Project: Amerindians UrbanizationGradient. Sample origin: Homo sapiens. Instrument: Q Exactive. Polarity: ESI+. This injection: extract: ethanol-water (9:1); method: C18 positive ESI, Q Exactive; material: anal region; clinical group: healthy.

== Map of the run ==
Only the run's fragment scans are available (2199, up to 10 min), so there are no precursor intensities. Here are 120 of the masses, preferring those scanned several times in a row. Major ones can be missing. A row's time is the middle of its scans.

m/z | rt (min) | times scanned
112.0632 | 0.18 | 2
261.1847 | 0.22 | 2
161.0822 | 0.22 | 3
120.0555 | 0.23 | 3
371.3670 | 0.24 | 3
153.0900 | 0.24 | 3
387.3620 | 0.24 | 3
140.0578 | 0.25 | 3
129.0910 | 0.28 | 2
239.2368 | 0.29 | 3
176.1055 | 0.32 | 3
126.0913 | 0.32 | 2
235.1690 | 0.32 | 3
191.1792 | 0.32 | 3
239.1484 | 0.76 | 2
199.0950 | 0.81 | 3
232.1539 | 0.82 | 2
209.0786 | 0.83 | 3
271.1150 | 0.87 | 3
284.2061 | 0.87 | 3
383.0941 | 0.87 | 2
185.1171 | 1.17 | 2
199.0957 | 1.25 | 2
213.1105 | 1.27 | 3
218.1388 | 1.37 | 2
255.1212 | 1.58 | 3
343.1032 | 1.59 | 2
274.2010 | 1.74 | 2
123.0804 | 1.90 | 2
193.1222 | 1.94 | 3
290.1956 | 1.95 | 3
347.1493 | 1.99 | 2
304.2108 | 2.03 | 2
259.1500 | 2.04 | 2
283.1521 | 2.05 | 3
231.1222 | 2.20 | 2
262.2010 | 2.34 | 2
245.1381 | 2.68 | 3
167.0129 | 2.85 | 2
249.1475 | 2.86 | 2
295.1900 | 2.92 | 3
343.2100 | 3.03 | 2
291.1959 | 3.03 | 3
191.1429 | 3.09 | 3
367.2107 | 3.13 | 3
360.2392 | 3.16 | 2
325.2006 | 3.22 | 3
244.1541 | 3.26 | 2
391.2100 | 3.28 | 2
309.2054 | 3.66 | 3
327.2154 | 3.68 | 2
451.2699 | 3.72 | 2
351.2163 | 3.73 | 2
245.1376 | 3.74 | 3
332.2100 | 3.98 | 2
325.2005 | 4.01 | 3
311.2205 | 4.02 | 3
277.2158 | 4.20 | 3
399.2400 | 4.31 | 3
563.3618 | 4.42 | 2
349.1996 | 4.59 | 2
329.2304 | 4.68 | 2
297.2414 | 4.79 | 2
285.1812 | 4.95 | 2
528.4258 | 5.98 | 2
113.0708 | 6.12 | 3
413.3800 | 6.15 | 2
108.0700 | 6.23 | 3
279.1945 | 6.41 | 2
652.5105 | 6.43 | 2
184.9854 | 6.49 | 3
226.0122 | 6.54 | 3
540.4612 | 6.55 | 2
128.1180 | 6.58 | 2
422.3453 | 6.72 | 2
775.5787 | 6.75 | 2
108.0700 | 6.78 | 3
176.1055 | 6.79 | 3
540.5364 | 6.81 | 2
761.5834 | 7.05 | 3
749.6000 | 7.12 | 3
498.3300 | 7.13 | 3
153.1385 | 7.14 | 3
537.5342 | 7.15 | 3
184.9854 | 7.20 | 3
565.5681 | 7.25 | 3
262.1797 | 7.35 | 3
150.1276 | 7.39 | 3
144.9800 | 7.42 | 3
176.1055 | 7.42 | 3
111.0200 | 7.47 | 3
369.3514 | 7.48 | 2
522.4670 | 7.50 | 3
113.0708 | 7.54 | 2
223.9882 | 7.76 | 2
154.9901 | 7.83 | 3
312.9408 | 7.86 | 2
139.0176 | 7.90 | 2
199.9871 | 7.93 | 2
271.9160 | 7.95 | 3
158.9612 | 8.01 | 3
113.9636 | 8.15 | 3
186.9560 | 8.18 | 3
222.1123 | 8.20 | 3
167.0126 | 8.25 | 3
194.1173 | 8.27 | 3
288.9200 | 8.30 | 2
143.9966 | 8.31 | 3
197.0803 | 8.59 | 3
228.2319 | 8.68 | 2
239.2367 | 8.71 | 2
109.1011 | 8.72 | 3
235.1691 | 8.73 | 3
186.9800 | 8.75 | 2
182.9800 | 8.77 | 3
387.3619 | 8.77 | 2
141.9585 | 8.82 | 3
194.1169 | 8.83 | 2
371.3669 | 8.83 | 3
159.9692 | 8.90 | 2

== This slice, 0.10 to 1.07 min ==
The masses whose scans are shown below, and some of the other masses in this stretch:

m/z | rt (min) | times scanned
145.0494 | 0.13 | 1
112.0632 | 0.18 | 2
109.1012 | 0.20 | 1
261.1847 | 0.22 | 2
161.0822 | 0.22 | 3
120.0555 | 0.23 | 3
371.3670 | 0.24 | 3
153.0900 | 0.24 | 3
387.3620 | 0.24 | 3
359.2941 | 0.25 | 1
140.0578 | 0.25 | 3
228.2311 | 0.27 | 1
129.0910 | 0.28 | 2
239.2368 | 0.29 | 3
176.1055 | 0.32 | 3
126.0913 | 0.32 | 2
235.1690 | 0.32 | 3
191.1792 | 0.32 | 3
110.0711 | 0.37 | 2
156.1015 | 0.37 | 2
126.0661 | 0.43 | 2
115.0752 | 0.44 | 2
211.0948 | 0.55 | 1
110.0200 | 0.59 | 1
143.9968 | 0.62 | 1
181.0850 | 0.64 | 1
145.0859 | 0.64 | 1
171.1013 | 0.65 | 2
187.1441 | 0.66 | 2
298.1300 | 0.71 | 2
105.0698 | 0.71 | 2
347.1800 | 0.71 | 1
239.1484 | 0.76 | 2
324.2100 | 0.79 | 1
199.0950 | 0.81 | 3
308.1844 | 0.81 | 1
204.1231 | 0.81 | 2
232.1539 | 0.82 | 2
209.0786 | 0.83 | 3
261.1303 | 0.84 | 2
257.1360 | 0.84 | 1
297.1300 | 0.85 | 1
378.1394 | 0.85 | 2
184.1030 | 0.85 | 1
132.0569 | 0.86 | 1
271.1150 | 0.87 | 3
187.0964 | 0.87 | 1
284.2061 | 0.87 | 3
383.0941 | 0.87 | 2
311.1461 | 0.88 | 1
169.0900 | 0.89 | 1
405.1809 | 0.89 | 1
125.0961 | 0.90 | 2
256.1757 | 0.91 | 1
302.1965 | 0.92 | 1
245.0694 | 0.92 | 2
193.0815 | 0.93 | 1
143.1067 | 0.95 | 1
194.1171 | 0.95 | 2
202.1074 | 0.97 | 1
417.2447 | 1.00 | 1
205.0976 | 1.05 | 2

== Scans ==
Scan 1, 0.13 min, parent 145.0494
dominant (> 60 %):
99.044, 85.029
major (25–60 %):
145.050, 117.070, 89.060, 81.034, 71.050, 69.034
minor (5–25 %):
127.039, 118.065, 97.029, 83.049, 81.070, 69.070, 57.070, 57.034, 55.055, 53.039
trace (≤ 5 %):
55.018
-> The ion is C6H9O4+.
Fragment ions: 53.039 C4H5+ (loss of C2H4O4); 55.018 C3H3O+ (loss of C3H6O3); 55.055 C4H7+ (loss of C2H2O4); 57.034 C3H5O+ (loss of C3H4O3); 57.070 C4H9+ (loss of C2O4); 69.034 C4H5O+ (loss of C2H4O3); 71.050 C4H7O+ (loss of C2H2O3); 81.034 C5H5O+ (loss of CH2O2 + H2O); 83.049 C5H7O+ (loss of CH2O3); 85.029 C4H5O2+ (loss of C2H4O2); 89.060 C4H9O2+ (loss of C2O2); 97.029 C5H5O2+ (loss of CH4O2); 99.044 C5H7O2+ (loss of CH2O2); 127.039 C6H7O3+ (loss of H2O); 145.050 precursor

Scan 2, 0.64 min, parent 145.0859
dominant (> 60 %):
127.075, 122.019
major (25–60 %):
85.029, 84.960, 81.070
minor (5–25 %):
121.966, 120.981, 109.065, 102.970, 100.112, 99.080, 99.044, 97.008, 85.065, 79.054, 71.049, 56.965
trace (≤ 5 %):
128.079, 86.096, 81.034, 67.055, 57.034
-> Likely formula C7H12O3 ([M+H]+, ion C7H13O3+).
Fragment ions: 67.055 C5H7+ (loss of C2H6O3); 71.049 C4H7O+ (loss of C3H6O2); 79.054 C6H7+; 81.034 C5H5O+; 81.070 C6H9+ (loss of CH2O2 + H2O); 85.029 C4H5O2+ (loss of C3H8O); 85.065 C5H9O+ (loss of C2H4O2); 99.044 C5H7O2+ (loss of C2H6O); 99.080 C6H11O+ (loss of CH2O2); 109.065 C7H9O+ (loss of 2 H2O); 127.075 C7H11O2+ (loss of H2O)

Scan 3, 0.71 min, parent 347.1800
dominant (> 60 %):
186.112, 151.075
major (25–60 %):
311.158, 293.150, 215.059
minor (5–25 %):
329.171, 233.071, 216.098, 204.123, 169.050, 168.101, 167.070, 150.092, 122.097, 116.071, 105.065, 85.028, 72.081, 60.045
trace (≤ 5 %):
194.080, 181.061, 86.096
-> Neutral losses: H2O to 329.171, 3 H2O to 293.150. Ranked ion formulas (unconfirmed): C15H27N2O7+, score 0.69. If right, neutral C15H26N2O7, [M+H]+. Under C15H27N2O7+: peaks explained: 329.171 C15H25N2O6+, 293.150 C15H21N2O4+, 204.123 C9H18NO4+, 186.112 C9H16NO3+, 181.061 C8H9N2O3+, 169.050 C8H9O4+, 168.101 C9H14NO2+, 167.070 C9H11O3+, 151.075 C9H11O2+, 150.092 C9H12NO+, 122.097 C8H12N+, 116.071 C5H10NO2+, 105.065 C3H9N2O2+, 86.096 C5H12N+, 85.028 C4H5O2+, 72.081 C4H10N+, 60.045 C2H6NO+.

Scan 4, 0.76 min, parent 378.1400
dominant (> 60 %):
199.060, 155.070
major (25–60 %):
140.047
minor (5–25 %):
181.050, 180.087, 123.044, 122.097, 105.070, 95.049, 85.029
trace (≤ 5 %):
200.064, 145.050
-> Glucosyringic acid, COc1cc(C(=O)O)cc(OC)c1OC1OC(CO)C(O)C(O)C1O or a close isomer (C15H20O10, [M+NH4]+).
Ranked candidates for C15H20O10 [M+NH4]+: Glucosyringic acid, COc1cc(C(=O)O)cc(OC)c1OC1OC(CO)C(O)C(O)C1O 0.40; Benzoic acid + 1O, 2MeO, O-Hex, COc1cc(C(=O)OC2OC(CO)C(O)C(O)C2O)cc(OC)c1O 0.12; not listed 0.48
Fragment ions: 85.029 C4H5O2+; 95.049 C6H7O+; 105.070 C8H9+; 123.044 C7H7O2+; 140.047 C7H8O3+•; 155.070 C8H11O3+; 180.087 C6H14NO5+; 181.050 C9H9O4+; 199.060 C9H11O5+

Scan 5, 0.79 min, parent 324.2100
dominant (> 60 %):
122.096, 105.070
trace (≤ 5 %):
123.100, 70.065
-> Ranked ion formulas (unconfirmed): C17H30N3OS+, score 0.60. If right, neutral C17H29N3OS, [M+H]+. Under C17H30N3OS+: assigned ions: 122.096 C8H12N+, 105.070 C8H9+.

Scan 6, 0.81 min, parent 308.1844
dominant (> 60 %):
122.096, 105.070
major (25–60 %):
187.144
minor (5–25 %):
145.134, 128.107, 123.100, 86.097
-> Small ions: 122.096 C8H12N+, 105.070 C8H9+, 86.097 C5H12N+. Ranked ion formulas (unconfirmed): C17H26NO4+, score 0.14.

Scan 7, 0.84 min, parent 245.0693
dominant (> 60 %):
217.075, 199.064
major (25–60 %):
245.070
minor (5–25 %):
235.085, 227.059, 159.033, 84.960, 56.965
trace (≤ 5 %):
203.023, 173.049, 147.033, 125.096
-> Likely metal adduct ion.

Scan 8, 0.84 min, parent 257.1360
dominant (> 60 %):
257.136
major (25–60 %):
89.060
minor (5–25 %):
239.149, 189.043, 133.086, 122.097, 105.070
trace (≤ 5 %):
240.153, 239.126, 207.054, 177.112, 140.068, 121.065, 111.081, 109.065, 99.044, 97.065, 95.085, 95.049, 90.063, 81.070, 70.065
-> Small ions: 122.097 C8H12N+, 105.070 C8H9+, 95.085 C7H11+, 89.060 C4H9O2+, 81.070 C6H9+, 70.065 C4H8N+.

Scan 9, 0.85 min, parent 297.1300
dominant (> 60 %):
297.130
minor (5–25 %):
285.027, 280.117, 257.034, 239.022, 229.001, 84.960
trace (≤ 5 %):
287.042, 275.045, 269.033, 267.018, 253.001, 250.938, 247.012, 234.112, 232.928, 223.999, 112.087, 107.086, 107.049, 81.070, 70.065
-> Small ions: 112.087 C5H10N3+, 107.086 C8H11+, 81.070 C6H9+, 70.065 C4H8N+.

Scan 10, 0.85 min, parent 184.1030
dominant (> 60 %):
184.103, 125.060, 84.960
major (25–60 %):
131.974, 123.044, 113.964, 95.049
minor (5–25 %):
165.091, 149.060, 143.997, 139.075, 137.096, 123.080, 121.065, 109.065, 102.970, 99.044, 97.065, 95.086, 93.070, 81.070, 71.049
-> Not annotated.

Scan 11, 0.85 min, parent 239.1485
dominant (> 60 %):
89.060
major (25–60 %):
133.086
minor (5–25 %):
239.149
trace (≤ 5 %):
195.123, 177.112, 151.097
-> Likely pentaethylene glycol, OCCOCCOCCOCCOCCO (C10H22O6, [M+H]+). Likely class: Organooxygen compounds.
Ranked candidates for C10H22O6 [M+H]+: pentaethylene glycol, OCCOCCOCCOCCOCCO 0.87; not listed 0.13
Fragment ions: 89.060 C4H9O2+ (piece *CCOCCO); 239.149 precursor

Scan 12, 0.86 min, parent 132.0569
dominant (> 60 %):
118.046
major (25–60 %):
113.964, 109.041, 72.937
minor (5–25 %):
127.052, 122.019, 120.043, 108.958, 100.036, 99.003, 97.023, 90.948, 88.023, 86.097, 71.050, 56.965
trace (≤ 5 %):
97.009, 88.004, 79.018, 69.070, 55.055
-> Small ions: 71.050 C4H7O+.

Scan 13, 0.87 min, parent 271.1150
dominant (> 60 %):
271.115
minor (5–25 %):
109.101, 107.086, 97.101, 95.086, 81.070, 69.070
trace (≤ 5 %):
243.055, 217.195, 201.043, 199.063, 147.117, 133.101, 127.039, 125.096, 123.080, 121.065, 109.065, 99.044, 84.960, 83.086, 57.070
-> Likely formula C11H20O6 ([M+Na]+, ion C11H20NaO6+). A better scan would help confirm this.
Fragment ions: 57.070 C4H9+; 69.070 C5H9+; 81.070 C6H9+; 83.086 C6H11+; 95.086 C7H11+; 97.101 C7H13+; 99.044 C5H7O2+; 107.086 C8H11+; 109.065 C7H9O+; 109.101 C8H13+; 121.065 C8H9O+; 127.039 C6H7O3+; 271.115 precursor

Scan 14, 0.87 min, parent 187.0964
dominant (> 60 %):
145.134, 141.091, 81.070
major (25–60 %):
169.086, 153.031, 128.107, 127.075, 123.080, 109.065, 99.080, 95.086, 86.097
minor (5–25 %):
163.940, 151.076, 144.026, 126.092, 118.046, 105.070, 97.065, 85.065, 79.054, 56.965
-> Neutral losses: H2O to 169.086, 2 H2O to 151.076, CH2O2 to 141.091, C2H4O2 to 127.075. Small ions: 95.086 C7H11+, 81.070 C6H9+, 79.054 C6H7+.

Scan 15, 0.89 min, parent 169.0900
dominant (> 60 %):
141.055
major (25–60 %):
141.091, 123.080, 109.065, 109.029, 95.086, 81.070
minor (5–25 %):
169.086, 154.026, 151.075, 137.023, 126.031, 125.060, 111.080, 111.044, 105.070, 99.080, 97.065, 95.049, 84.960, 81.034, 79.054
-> Not annotated.

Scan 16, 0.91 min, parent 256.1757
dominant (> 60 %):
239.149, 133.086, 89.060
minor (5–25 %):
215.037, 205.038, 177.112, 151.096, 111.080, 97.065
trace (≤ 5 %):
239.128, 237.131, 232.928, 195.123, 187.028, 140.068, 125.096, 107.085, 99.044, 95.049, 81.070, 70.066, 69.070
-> Tentatively pentaethylene glycol, OCCOCCOCCOCCOCCO (C10H22O6, [M+NH4]+).
Ranked candidates for C10H22O6 [M+NH4]+: pentaethylene glycol, OCCOCCOCCOCCOCCO 0.63; not listed 0.37
Fragment ions: 69.070 C5H9+; 89.060 C4H9O2+; 95.049 C6H7O+; 97.065 C6H9O+; 99.044 C5H7O2+; 111.080 C7H11O+; 151.096 C6H15O4+; 177.112 C8H17O4+; 239.149 C10H23O6+ (loss of NH3)

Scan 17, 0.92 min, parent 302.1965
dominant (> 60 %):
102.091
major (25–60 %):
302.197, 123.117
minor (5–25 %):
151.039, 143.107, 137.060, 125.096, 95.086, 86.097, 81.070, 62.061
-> The ion is C15H28NO5+. Likely class: Fatty Acyls. A better scan would help confirm this.
Fragment ions: 62.061 C2H8NO+; 81.070 C6H9+; 86.097 C5H12N+; 95.086 C7H11+; 102.091 C5H12NO+; 123.117 C9H15+; 137.060 C8H9O2+; 143.107 C8H15O2+; 151.039 C8H7O3+; 302.197 precursor

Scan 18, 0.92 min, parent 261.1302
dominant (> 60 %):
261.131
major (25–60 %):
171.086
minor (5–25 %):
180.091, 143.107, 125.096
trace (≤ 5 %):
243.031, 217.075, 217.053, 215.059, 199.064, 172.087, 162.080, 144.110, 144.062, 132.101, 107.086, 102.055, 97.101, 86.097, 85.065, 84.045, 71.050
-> Appears at about the same time as scan 11, and together they fit one molecule, C10H22O6, as [M+H]+ there and [M+Na]+ here. So this ion is probably C10H22NaO6+.

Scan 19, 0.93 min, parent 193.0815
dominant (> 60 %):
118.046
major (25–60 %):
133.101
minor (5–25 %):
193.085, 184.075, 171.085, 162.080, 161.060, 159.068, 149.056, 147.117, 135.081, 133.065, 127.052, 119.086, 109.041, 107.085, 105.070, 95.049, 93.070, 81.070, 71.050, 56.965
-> Small ions: 119.086 C9H11+, 107.085 C8H11+, 105.070 C8H9+, 93.070 C7H9+, 81.070 C6H9+.

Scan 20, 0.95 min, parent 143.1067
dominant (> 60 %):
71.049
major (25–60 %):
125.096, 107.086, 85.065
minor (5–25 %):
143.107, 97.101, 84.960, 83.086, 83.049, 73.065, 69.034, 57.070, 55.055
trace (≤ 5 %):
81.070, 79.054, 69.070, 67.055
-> The ion is C8H15O2+.
Fragment ions: 55.055 C4H7+ (loss of C4H8O2); 57.070 C4H9+ (loss of C4H6O2); 67.055 C5H7+ (loss of C3H8O2); 69.034 C4H5O+ (loss of C4H10O); 71.049 C4H7O+ (loss of C4H8O); 73.065 C4H9O+ (loss of C4H6O); 81.070 C6H9+ (loss of C2H6O2); 83.049 C5H7O+ (loss of C3H8O); 83.086 C6H11+ (loss of C2H4O2); 85.065 C5H9O+ (loss of C3H6O); 97.101 C7H13+ (loss of CH2O2); 107.086 C8H11+ (loss of 2 H2O); 143.107 precursor

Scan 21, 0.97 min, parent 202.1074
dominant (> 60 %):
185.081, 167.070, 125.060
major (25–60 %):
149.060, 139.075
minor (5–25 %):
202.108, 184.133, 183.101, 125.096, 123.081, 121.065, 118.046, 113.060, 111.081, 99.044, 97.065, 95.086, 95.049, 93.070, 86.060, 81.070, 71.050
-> The ion is C9H16NO4+.
Fragment ions: 71.050 C4H7O+; 81.070 C6H9+; 93.070 C7H9+; 95.049 C6H7O+; 95.086 C7H11+; 97.065 C6H9O+; 99.044 C5H7O2+; 111.081 C7H11O+ (loss of C2H5NO3); 113.060 C6H9O2+ (loss of C3H7NO2); 121.065 C8H9O+; 125.060 C7H9O2+ (loss of C2H7NO2); 139.075 C8H11O2+ (loss of CH5NO2); 149.060 C9H9O2+ (loss of 2 H2O + NH3); 167.070 C9H11O3+ (loss of H2O + NH3); 185.081 C9H13O4+ (loss of NH3); 202.108 precursor

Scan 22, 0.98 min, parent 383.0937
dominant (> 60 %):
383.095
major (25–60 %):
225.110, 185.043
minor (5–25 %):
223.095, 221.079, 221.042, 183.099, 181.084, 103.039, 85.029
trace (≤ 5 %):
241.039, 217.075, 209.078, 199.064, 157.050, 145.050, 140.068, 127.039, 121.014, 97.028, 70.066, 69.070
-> This mass peaks at the same time as that of scan 4, and together they fit one molecule, C15H20O10, as [M+NH4]+ there and [M+Na]+ here. That would make the ion C15H20NaO10+.
Fragment ions: 69.070 C5H9+; 85.029 C4H5O2+; 97.028 C5H5O2+; 103.039 C4H7O3+; 121.014 C3H5O5+; 127.039 C6H7O3+; 145.050 C6H9O4+; 157.050 C7H9O4+; 181.084 C8H14NaO3+; 183.099 C8H16NaO3+; 185.043 C6H10NaO5+; 209.078 C9H14NaO4+; 221.042 C9H10NaO5+; 221.079 C10H14NaO4+; 223.095 C10H16NaO4+; 383.095 precursor

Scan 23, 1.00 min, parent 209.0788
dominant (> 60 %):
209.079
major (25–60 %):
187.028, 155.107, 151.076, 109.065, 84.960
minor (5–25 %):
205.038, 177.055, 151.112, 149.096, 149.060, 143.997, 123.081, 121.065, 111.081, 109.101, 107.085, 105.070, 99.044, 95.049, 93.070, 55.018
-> The ion is C9H14NaO4+. This ion alone may not settle the call.

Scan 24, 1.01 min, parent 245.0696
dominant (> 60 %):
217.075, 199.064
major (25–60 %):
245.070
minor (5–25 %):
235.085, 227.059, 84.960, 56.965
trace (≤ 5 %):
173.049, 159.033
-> Likely metal adduct ion.

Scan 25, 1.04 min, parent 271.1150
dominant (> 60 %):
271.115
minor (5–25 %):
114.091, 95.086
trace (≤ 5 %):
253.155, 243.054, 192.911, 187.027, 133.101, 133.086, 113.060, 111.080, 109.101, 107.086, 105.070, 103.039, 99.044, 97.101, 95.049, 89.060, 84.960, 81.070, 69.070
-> Tentative composition C11H20NaO6+. A better scan would help confirm this.

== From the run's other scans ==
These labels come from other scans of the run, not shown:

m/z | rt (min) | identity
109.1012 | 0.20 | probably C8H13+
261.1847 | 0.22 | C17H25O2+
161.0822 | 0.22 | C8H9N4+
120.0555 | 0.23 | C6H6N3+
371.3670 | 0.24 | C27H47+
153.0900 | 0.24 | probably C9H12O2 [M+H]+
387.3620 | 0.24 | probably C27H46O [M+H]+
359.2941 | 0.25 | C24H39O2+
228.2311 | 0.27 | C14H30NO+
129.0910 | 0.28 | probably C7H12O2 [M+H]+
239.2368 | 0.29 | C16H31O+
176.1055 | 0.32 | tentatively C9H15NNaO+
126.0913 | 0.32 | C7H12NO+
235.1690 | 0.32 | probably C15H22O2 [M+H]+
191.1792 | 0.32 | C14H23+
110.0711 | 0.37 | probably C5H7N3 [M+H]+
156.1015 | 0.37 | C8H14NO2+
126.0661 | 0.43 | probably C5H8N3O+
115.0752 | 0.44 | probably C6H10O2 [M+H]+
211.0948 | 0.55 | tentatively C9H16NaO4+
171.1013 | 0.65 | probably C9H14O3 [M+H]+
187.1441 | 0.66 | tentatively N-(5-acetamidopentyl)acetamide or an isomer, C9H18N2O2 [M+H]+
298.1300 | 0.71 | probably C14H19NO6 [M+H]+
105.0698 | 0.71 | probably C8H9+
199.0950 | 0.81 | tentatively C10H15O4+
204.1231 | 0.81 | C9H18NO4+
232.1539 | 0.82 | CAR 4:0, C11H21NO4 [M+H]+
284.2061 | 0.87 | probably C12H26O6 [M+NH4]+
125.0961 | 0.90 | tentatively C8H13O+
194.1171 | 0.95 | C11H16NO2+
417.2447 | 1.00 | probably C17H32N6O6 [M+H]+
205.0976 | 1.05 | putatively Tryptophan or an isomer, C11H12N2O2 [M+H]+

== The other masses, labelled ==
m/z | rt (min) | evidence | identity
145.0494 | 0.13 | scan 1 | C6H9O4+
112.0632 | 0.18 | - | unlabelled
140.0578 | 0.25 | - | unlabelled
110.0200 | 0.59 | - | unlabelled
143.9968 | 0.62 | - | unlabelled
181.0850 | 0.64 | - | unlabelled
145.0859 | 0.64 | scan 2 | probably C7H12O3 [M+H]+
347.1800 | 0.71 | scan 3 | unlabelled
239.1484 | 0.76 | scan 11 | likely pentaethylene glycol, C10H22O6 [M+H]+, usually a lab contaminant
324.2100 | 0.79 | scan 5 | unlabelled
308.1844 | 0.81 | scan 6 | unlabelled
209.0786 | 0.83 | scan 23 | probably C9H14NaO4+
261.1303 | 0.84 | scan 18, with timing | probably [M+Na]+ of the molecule that gives 239.1484 (likely pentaethylene glycol), usually a lab contaminant
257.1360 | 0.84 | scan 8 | unlabelled
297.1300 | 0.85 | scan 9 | unlabelled
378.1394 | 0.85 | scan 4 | Glucosyringic acid or an isomer, C15H20O10 [M+NH4]+
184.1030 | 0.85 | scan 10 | unlabelled
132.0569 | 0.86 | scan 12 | unlabelled
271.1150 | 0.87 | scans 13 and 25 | probably C11H20O6 [M+Na]+
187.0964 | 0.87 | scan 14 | unlabelled
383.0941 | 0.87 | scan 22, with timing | probably [M+Na]+ of the molecule that gives 378.1394 (Glucosyringic acid or an isomer)
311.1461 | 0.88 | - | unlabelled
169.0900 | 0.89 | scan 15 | unlabelled
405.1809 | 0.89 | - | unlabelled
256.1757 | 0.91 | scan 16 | tentatively pentaethylene glycol, C10H22O6 [M+NH4]+, usually a lab contaminant
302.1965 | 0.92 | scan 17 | probably C15H28NO5+
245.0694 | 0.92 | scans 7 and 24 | probably a metal adduct ion
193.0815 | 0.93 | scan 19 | unlabelled
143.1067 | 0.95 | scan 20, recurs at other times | C8H15O2+ (perhaps background, or a peak's tail)
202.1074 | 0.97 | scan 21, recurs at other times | C9H16NO4+ (perhaps background, or a peak's tail)

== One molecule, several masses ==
- At 0.76 min, 2 masses probably come from one molecule, likely pentaethylene glycol (C10H22O6), usually a lab contaminant: 239.1484 [M+H]+ and 261.1303 [M+Na]+.
- At 0.85 min, 2 masses probably come from one molecule, Glucosyringic acid or an isomer (C15H20O10): 378.1394 [M+NH4]+ and 383.0941 [M+Na]+.